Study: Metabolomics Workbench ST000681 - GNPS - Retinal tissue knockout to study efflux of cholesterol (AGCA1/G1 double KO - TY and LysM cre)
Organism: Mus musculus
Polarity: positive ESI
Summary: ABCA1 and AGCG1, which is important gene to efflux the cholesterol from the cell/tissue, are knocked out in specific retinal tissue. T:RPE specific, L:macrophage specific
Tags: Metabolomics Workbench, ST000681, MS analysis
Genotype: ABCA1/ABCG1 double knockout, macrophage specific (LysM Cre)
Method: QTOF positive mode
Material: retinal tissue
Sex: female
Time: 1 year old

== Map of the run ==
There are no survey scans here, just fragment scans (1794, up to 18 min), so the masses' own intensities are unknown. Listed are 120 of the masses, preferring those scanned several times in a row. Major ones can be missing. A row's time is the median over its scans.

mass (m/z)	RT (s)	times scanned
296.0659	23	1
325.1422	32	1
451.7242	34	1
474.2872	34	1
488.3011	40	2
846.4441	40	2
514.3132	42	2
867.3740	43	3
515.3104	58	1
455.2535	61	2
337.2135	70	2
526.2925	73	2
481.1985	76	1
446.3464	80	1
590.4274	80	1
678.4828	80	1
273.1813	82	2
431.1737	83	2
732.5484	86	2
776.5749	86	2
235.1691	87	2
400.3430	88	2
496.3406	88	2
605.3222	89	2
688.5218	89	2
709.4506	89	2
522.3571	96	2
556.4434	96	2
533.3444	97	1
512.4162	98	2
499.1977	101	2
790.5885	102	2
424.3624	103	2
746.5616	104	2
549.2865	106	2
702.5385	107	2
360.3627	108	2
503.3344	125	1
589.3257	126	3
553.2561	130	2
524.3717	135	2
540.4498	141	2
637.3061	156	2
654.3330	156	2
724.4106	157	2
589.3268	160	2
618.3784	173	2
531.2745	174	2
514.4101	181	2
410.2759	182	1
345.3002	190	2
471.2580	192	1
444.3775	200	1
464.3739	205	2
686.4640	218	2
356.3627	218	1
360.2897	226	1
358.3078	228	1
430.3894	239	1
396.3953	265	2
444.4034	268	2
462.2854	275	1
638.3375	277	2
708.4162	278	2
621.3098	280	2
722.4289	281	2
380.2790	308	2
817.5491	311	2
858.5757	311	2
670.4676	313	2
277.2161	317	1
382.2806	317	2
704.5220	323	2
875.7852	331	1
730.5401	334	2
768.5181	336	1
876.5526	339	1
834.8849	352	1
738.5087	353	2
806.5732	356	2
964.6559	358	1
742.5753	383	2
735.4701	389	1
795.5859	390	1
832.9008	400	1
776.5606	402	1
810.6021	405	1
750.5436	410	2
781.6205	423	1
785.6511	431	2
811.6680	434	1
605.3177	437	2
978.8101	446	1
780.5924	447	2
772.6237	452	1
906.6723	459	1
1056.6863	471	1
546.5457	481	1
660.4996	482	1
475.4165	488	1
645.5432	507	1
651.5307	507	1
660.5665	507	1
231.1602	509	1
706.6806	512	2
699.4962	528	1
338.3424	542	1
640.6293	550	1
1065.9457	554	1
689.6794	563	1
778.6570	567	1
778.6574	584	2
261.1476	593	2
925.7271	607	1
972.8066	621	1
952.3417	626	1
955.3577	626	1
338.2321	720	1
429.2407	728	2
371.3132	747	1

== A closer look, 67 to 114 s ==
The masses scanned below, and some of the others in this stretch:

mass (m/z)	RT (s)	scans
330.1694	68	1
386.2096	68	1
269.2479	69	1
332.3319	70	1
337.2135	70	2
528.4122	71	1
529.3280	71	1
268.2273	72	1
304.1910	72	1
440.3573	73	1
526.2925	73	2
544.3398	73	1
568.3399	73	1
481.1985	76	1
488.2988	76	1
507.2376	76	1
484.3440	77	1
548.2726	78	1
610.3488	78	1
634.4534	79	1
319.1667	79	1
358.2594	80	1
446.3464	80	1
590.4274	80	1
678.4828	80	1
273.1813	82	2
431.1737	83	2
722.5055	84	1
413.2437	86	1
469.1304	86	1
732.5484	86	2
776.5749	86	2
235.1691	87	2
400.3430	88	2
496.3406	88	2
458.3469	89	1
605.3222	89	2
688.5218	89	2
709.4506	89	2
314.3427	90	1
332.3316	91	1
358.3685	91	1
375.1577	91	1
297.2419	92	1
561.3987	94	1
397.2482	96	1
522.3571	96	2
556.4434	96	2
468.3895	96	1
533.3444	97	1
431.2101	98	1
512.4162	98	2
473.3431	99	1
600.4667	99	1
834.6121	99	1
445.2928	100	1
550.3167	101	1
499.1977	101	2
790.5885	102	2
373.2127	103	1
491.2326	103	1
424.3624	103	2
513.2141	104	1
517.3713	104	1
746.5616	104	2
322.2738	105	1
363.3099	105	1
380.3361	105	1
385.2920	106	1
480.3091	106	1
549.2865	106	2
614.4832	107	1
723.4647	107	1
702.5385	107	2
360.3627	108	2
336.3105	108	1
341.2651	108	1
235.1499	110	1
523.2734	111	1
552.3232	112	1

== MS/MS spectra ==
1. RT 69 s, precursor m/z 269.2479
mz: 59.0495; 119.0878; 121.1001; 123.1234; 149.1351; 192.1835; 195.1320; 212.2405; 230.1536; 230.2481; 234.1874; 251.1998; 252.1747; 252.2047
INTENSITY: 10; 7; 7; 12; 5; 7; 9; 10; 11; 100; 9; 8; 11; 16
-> Best ion formula, uncertain: C17H33O2+. Some main peaks are unassigned, so the spectrum may be mixed.

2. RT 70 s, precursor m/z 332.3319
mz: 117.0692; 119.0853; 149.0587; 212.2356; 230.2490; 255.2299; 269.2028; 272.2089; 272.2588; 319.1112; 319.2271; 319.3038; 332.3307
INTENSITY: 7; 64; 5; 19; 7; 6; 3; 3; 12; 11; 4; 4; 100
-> Composition C23H42N+; not identified further. Class: Benzene and substituted derivatives.
Peaks:
332.3307 precursor
119.0853 C9H11+
117.0692 C9H9+

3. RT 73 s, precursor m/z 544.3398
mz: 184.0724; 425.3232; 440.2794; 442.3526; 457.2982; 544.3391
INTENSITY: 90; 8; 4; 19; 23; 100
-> Ion C28H51NO7P+, likely [M+H]+ of C28H50NO7P; structure open.
Peaks:
544.3391 precursor
440.2794 C27H38NO4+
184.0724 C5H15NO4P+

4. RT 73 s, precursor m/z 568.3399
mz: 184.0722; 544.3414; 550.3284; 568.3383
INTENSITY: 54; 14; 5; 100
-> [M+H]+ of LPC 22:6, C30H50NO7P (rule-based lipid annotation).
Peaks:
568.3383 precursor
550.3284 C30H49NO6P+ (H2O lost)
184.0722 C5H15NO4P+

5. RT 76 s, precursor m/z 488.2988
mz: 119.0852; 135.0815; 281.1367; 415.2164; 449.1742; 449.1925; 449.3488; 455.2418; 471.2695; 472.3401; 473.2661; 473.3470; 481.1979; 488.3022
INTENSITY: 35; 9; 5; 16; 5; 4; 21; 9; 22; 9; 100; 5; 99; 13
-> Neutral losses: NH3 to 471.2695. By mass alone: 119.0852 C9H11+. No confident formula. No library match.

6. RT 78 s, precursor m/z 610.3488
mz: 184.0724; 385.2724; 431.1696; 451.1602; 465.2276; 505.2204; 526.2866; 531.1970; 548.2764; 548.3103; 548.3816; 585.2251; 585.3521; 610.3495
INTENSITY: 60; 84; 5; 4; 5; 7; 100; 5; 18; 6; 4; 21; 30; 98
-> Level 3: PC 24:6 | C32H52NO8P | [M+H]+.
Peaks:
610.3495 precursor
548.3103 C30H47NO6P+ (C2H6O2 lost)
548.2764 C29H43NO7P+
184.0724 C5H15NO4P+

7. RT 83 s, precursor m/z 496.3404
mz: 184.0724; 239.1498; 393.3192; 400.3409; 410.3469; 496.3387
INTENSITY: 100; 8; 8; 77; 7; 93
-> Composition C24H51NO7P+; not identified further. Class: Glycerophospholipids.
Peaks:
496.3387 precursor
400.3409 C23H46NO4+ (CH5O3P lost)
184.0724 C5H15NO4P+

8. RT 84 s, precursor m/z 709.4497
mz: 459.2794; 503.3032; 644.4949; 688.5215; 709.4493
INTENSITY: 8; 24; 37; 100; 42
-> Best ion formula, uncertain: C34H70KO12+. Another ion of the same compound would help confirm this. Some main peaks are unassigned, so the spectrum may be mixed.

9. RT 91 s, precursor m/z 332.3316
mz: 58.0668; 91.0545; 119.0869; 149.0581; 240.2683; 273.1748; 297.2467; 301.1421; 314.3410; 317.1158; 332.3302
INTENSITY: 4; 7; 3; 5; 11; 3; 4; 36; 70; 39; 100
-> Best ion formula, uncertain: C23H42N+. Some main peaks are unassigned, so the spectrum may be mixed.

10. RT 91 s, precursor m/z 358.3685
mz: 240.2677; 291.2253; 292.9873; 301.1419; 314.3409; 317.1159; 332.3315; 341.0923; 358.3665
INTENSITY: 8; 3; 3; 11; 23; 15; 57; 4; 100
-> Best ion formula, uncertain: C22H48NO2+.

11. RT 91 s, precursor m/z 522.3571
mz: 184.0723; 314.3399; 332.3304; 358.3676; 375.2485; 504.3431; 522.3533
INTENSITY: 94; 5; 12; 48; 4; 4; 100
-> Composition C26H53NO7P+; not identified further. Class: Glycerophospholipids.
Peaks:
522.3533 precursor
504.3431 C26H51NO6P+ (H2O lost)
358.3676 C22H48NO2+ (C4H5O5P lost)
332.3304 C23H42N+
314.3399 C20H44NO+
184.0723 C5H15NO4P+

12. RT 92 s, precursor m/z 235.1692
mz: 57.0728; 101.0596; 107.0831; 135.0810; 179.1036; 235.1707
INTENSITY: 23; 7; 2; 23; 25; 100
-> By mass alone: 135.0810 C9H11O+, 101.0596 C5H9O2+. No confident formula. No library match.

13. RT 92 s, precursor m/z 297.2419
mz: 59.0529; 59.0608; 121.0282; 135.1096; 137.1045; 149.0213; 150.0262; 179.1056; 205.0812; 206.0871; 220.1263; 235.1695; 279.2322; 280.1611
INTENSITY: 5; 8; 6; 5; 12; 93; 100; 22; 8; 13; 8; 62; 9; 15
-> Best ion formula, uncertain: C18H33O3+. Some main peaks are unassigned, so the spectrum may be mixed.

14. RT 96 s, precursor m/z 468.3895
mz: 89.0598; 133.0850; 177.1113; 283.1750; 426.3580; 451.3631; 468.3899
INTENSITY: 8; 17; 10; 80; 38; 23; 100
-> Ion C24H54NO7+, likely [M+NH4]+ of C24H50O7; structure open. Class: Organooxygen compounds.
Peaks:
468.3899 precursor
451.3631 C24H51O7+ (NH3 lost)
283.1750 C12H27O7+ (C12H27N lost)
Possible structures for C24H50O7 [M+NH4]+ (probability):
Hexaethylene glycol monododecyl ether, CCCCCCCCCCCCOCCOCCOCCOCCOCCOCCO (45%)
CCCCCCCCCCC(C)OCCOCCOCCOCCOCCOCCO (in silico) (4%)
CCCCCCCC(CCCC)OCCOCCOCCOCCOCCOCCO (3%)
not listed (48%)

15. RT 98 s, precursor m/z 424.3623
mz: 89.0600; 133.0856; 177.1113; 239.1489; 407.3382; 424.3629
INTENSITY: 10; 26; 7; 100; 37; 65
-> [M+NH4]+ of C22H46O6; probably Laureth-5, CCCCCCCCCCCCOCCOCCOCCOCCOCCO or a near isomer. Class: Organooxygen compounds.
Peaks:
424.3629 precursor
407.3382 C22H47O6+ (NH3 lost)
239.1489 C10H23O6+ (C12H27N lost)

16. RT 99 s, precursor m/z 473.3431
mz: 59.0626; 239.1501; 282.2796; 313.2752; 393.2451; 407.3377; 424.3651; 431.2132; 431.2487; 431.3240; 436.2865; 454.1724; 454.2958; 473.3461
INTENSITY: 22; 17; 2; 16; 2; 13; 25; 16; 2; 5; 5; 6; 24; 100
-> Appears at about the same time as scan 14, and the two masses fit one molecule, C24H50O7, as [M+NH4]+ there and [M+Na]+ here. That would make the ion C24H50NaO7+.

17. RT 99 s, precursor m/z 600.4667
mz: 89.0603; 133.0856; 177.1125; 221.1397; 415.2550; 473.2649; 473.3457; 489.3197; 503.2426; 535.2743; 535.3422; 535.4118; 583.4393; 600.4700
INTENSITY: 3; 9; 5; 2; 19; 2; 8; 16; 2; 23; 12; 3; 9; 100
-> Best ion formula, uncertain: C30H66NO10+.

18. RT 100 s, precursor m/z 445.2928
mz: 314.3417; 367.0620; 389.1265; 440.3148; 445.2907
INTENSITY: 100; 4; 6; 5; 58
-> Elutes with scan 15, and the two masses fit one molecule, C22H46O6, as [M+NH4]+ there and [M+K]+ here. So this ion is probably C22H46KO6+.

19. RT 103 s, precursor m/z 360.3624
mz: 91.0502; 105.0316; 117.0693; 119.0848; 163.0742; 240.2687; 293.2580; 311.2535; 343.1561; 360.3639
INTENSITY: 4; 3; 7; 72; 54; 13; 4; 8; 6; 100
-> Best ion formula, uncertain: C25H46N+.
Peaks:
360.3639 precursor
240.2687 C16H34N+ (C9H12 lost)
119.0848 C9H11+
117.0693 C9H9+

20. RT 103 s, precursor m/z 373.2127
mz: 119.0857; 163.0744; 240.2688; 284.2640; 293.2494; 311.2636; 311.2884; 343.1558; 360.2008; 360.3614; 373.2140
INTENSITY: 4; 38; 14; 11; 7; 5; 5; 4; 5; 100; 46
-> Best ion formula, uncertain: C21H29N2O4+. Some main peaks are unassigned, so the spectrum may be mixed.

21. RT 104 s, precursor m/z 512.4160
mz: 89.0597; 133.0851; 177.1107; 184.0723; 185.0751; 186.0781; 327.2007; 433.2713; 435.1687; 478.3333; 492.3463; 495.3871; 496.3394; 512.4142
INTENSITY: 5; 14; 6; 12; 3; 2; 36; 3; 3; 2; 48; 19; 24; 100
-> Ion C26H58NO8+, likely [M+NH4]+ of C26H54O8; structure open.
Peaks:
512.4142 precursor
495.3871 C26H55O8+ (NH3 lost)
327.2007 C14H31O8+ (C12H27N lost)
133.0851 C6H13O3+
89.0597 C4H9O2+
Possible structures for C26H54O8 [M+NH4]+ (probability):
Dodecylheptaglycol, CCCCCCCCCCCCOCCOCCOCCOCCOCCOCCOCCO (35%)
not listed (65%)

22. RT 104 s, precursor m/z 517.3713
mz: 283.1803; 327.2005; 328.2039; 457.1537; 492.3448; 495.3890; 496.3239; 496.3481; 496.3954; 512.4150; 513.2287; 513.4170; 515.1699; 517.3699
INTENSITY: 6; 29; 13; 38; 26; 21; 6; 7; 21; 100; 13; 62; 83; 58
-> Composition C26H54NaO8+; not identified further. Another ion of the same compound would help confirm this. Some main peaks are unassigned, so the spectrum may be mixed.

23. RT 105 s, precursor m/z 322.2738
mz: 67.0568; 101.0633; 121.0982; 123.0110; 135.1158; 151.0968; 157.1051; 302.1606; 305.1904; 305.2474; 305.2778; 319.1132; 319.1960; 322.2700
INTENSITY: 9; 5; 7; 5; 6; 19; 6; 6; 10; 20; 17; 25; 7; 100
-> Neutral losses: NH3 to 305.2474. No confident formula. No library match.

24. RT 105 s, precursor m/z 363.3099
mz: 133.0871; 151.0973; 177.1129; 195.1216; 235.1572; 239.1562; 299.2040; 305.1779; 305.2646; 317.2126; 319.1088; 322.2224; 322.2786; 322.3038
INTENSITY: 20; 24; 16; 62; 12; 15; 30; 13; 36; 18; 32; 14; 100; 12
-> Composition C20H43O5+; not identified further. This scan alone may not settle the call. Some main peaks are unassigned, so the spectrum may be mixed.

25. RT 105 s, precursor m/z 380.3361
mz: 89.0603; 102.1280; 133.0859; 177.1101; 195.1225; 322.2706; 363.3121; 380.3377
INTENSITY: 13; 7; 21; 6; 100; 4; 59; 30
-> [M+NH4]+ of C20H42O5; probably 3,6,9,12-Tetraoxatetracosan-1-ol, CCCCCCCCCCCCOCCOCCOCCOCCO or a near isomer. Class: Organooxygen compounds.
Peaks:
380.3377 precursor
195.1225 C8H19O5+ (C12H27N lost)

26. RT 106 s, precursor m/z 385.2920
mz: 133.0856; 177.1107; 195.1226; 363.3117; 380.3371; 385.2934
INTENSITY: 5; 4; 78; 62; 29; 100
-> Appears at about the same time as scan 25, and the two masses fit one molecule, C20H42O5, as [M+NH4]+ there and [M+Na]+ here. [M+Na]+ of C20H42O5; probably 3,6,9,12-Tetraoxatetracosan-1-ol, CCCCCCCCCCCCOCCOCCOCCOCCO or a near isomer.

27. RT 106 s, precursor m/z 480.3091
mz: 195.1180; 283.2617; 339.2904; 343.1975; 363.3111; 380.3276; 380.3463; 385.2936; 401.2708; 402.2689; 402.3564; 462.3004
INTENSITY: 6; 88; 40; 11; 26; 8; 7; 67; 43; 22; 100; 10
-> lysophosphatidylethanolamine; LPE 18:1; C23H46NO7P; [M+H]+.
Peaks:
380.3276 C20H47NO3P+ (C3O4 lost)
339.2904 C21H39O3+ (C2H8NO4P lost)
283.2617 C18H35O2+ (C5H12NO5P lost)

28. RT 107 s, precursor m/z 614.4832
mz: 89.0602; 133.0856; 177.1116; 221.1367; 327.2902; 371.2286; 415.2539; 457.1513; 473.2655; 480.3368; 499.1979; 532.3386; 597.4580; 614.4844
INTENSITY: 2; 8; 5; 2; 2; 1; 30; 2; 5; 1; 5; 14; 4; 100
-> Ion C31H68NO10+, likely [M+NH4]+ of C31H64O10; structure open.
Peaks:
614.4844 precursor
597.4580 C31H65O10+ (NH3 lost)
415.2539 C18H39O10+ (C13H29N lost)
371.2286 C16H35O9+
327.2902 C20H39O3+
177.1116 C8H17O4+
133.0856 C6H13O3+
89.0602 C4H9O2+
Possible structures for C31H64O10 [M+NH4]+ (probability):
CCCCCCCCCCCCCOCCOCCOCCOCCOCCOCCOCCOCCOCCO (17%)
CC(C)CCCCCCCCCCOCCOCCOCCOCCOCCOCCOCCOCCOCCO (7%)
CCCCCCCCCCCC(C)OCCOCCOCCOCCOCCOCCOCCOCCOCCO (in silico) (6%)
not listed (70%)

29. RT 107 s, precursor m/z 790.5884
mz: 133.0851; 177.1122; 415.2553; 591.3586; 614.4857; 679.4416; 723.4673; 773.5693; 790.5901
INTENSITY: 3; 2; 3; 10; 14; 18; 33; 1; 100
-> Best ion formula, uncertain: C39H84NO14+. The call may need more than this one scan.

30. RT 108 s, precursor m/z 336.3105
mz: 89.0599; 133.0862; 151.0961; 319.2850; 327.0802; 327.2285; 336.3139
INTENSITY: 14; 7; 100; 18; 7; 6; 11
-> [M+NH4]+ of C18H38O4; a weak lead is Triethylene Glycol Monododecyl Ether, CCCCCCCCCCCCOCCOCCOCCO or something close to it. Class: Organooxygen compounds.
Peaks:
336.3139 precursor
319.2850 C18H39O4+ (NH3 lost)
151.0961 C6H15O4+ (C12H27N lost)

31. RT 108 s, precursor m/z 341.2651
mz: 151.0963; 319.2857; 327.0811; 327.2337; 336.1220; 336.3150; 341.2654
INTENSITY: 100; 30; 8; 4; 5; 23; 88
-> Elutes with scan 30, and together they fit one molecule, C18H38O4, as [M+NH4]+ there and [M+Na]+ here. [M+Na]+ of C18H38O4; a weak lead is Triethylene Glycol Monododecyl Ether, CCCCCCCCCCCCOCCOCCOCCO or something close to it. Another ion of the same compound would help confirm this.
Peaks:
341.2654 precursor
151.0963 C6H15O4+ (C12H23Na lost)

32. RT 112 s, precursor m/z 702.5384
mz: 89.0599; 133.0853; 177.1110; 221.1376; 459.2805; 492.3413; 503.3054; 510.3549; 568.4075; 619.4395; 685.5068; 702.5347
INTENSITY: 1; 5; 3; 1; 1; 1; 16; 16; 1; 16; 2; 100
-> Best ion formula, uncertain: C35H76NO12+.

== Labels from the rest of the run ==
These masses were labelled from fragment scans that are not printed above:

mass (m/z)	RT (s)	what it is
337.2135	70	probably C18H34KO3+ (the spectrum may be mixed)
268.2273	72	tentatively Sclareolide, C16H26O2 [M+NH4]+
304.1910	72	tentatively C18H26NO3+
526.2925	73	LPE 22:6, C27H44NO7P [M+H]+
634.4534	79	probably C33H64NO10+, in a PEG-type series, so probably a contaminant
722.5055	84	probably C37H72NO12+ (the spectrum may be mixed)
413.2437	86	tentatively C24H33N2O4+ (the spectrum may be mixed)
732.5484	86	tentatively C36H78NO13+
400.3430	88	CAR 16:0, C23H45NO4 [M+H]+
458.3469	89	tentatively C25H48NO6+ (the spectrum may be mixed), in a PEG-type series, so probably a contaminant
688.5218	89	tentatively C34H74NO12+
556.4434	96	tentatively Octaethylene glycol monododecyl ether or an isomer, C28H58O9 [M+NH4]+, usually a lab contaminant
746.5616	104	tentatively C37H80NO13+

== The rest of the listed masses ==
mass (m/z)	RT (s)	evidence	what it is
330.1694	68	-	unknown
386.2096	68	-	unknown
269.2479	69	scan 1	tentatively C17H33O2+ (the spectrum may be mixed)
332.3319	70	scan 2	C23H42N+
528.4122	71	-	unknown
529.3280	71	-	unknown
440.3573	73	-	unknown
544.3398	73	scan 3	probably C28H50NO7P [M+H]+
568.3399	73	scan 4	LPC 22:6, C30H50NO7P [M+H]+
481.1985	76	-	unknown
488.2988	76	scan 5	unknown
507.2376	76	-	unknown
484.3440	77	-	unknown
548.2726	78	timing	probably [M+Na]+ of the molecule that gives 526.2925 (LPE 22:6)
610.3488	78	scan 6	PC 24:6, C32H52NO8P [M+H]+
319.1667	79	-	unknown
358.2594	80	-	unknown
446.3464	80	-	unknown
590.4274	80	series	probably a PEG-type polymer or detergent, one of a series with steps of C2H4O
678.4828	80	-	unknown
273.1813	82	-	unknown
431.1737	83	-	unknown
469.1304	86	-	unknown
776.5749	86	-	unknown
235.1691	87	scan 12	unknown
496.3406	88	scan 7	C24H51NO7P+
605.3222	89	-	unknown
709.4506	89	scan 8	tentatively C34H70KO12+ (the spectrum may be mixed)
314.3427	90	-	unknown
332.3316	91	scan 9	tentatively C23H42N+ (the spectrum may be mixed)
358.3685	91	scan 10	tentatively C22H48NO2+
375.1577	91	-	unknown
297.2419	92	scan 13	tentatively C18H33O3+ (the spectrum may be mixed)
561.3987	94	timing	probably [M+Na]+ of the molecule that gives 556.4434 (tentatively Octaethylene glycol monododecyl ether or an isomer), usually a lab contaminant
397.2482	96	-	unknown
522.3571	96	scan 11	C26H53NO7P+
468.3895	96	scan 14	probably C24H50O7 [M+NH4]+, in a PEG-type series, so probably a contaminant
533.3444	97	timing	probably [M+K]+ of the molecule that gives 512.4162 (C26H54O8), in a PEG-type series, so probably a contaminant
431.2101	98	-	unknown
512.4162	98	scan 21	probably C26H54O8 [M+NH4]+, in a PEG-type series, so probably a contaminant
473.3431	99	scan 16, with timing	probably [M+Na]+ of the molecule that gives 468.3895 (C24H50O7), in a PEG-type series, so probably a contaminant
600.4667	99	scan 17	tentatively C30H66NO10+
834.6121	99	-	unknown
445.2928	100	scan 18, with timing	probably [M+K]+ of the molecule that gives 424.3624 (likely Laureth-5 or an isomer), usually a lab contaminant
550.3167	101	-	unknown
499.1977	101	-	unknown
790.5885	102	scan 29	tentatively C39H84NO14+
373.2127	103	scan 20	tentatively C21H29N2O4+ (the spectrum may be mixed)
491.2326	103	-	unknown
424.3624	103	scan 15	likely Laureth-5 or an isomer, C22H46O6 [M+NH4]+, usually a lab contaminant
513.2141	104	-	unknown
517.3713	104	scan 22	probably C26H54NaO8+ (the spectrum may be mixed)
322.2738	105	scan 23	unknown
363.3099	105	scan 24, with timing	probably [M+H]+ of the molecule that gives 380.3361 (likely 3,6,9,12-Tetraoxatetracosan-1-ol or an isomer), usually a lab contaminant
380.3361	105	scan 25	likely 3,6,9,12-Tetraoxatetracosan-1-ol or an isomer, C20H42O5 [M+NH4]+, usually a lab contaminant
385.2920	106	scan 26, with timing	probably [M+Na]+ of the molecule that gives 380.3361 (likely 3,6,9,12-Tetraoxatetracosan-1-ol or an isomer), usually a lab contaminant
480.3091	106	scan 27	LPE 18:1, C23H46NO7P [M+H]+
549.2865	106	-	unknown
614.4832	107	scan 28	probably C31H64O10 [M+NH4]+
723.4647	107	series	probably a PEG-type polymer or detergent, one of a series with steps of C2H4O
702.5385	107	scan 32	tentatively C35H76NO12+
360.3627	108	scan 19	tentatively C25H46N+
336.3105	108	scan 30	tentatively Triethylene Glycol Monododecyl Ether or an isomer, C18H38O4 [M+NH4]+, usually a lab contaminant
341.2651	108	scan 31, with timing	probably [M+Na]+ of the molecule that gives 336.3105 (tentatively Triethylene Glycol Monododecyl Ether or an isomer), usually a lab contaminant
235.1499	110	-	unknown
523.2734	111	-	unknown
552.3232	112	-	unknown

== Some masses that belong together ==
- At 73 s, 2 masses probably come from one molecule, LPE 22:6 (C27H44NO7P): 526.2925 [M+H]+ and 548.2726 [M+Na]+.
- At 96 s, 2 masses probably come from one molecule, tentatively Octaethylene glycol monododecyl ether or an isomer (C28H58O9), usually a lab contaminant: 556.4434 [M+NH4]+ and 561.3987 [M+Na]+.
- At 96 s, 2 masses probably come from one molecule, C24H50O7, in a PEG-type series, so probably a contaminant: 468.3895 [M+NH4]+ and 473.3431 [M+Na]+.
- At 98 s, 2 masses probably come from one molecule, C26H54O8, in a PEG-type series, so probably a contaminant: 512.4162 [M+NH4]+ and 533.3444 [M+K]+.
- At 103 s, 2 masses probably come from one molecule, likely Laureth-5 or an isomer (C22H46O6), usually a lab contaminant: 424.3624 [M+NH4]+ and 445.2928 [M+K]+.
- At 105 s, 3 masses probably come from one molecule, likely 3,6,9,12-Tetraoxatetracosan-1-ol or an isomer (C20H42O5), usually a lab contaminant: 380.3361 [M+NH4]+, 363.3099 [M+H]+ and 385.2920 [M+Na]+.
- At 108 s, 2 masses probably come from one molecule, tentatively Triethylene Glycol Monododecyl Ether or an isomer (C18H38O4), usually a lab contaminant: 336.3105 [M+NH4]+ and 341.2651 [M+Na]+.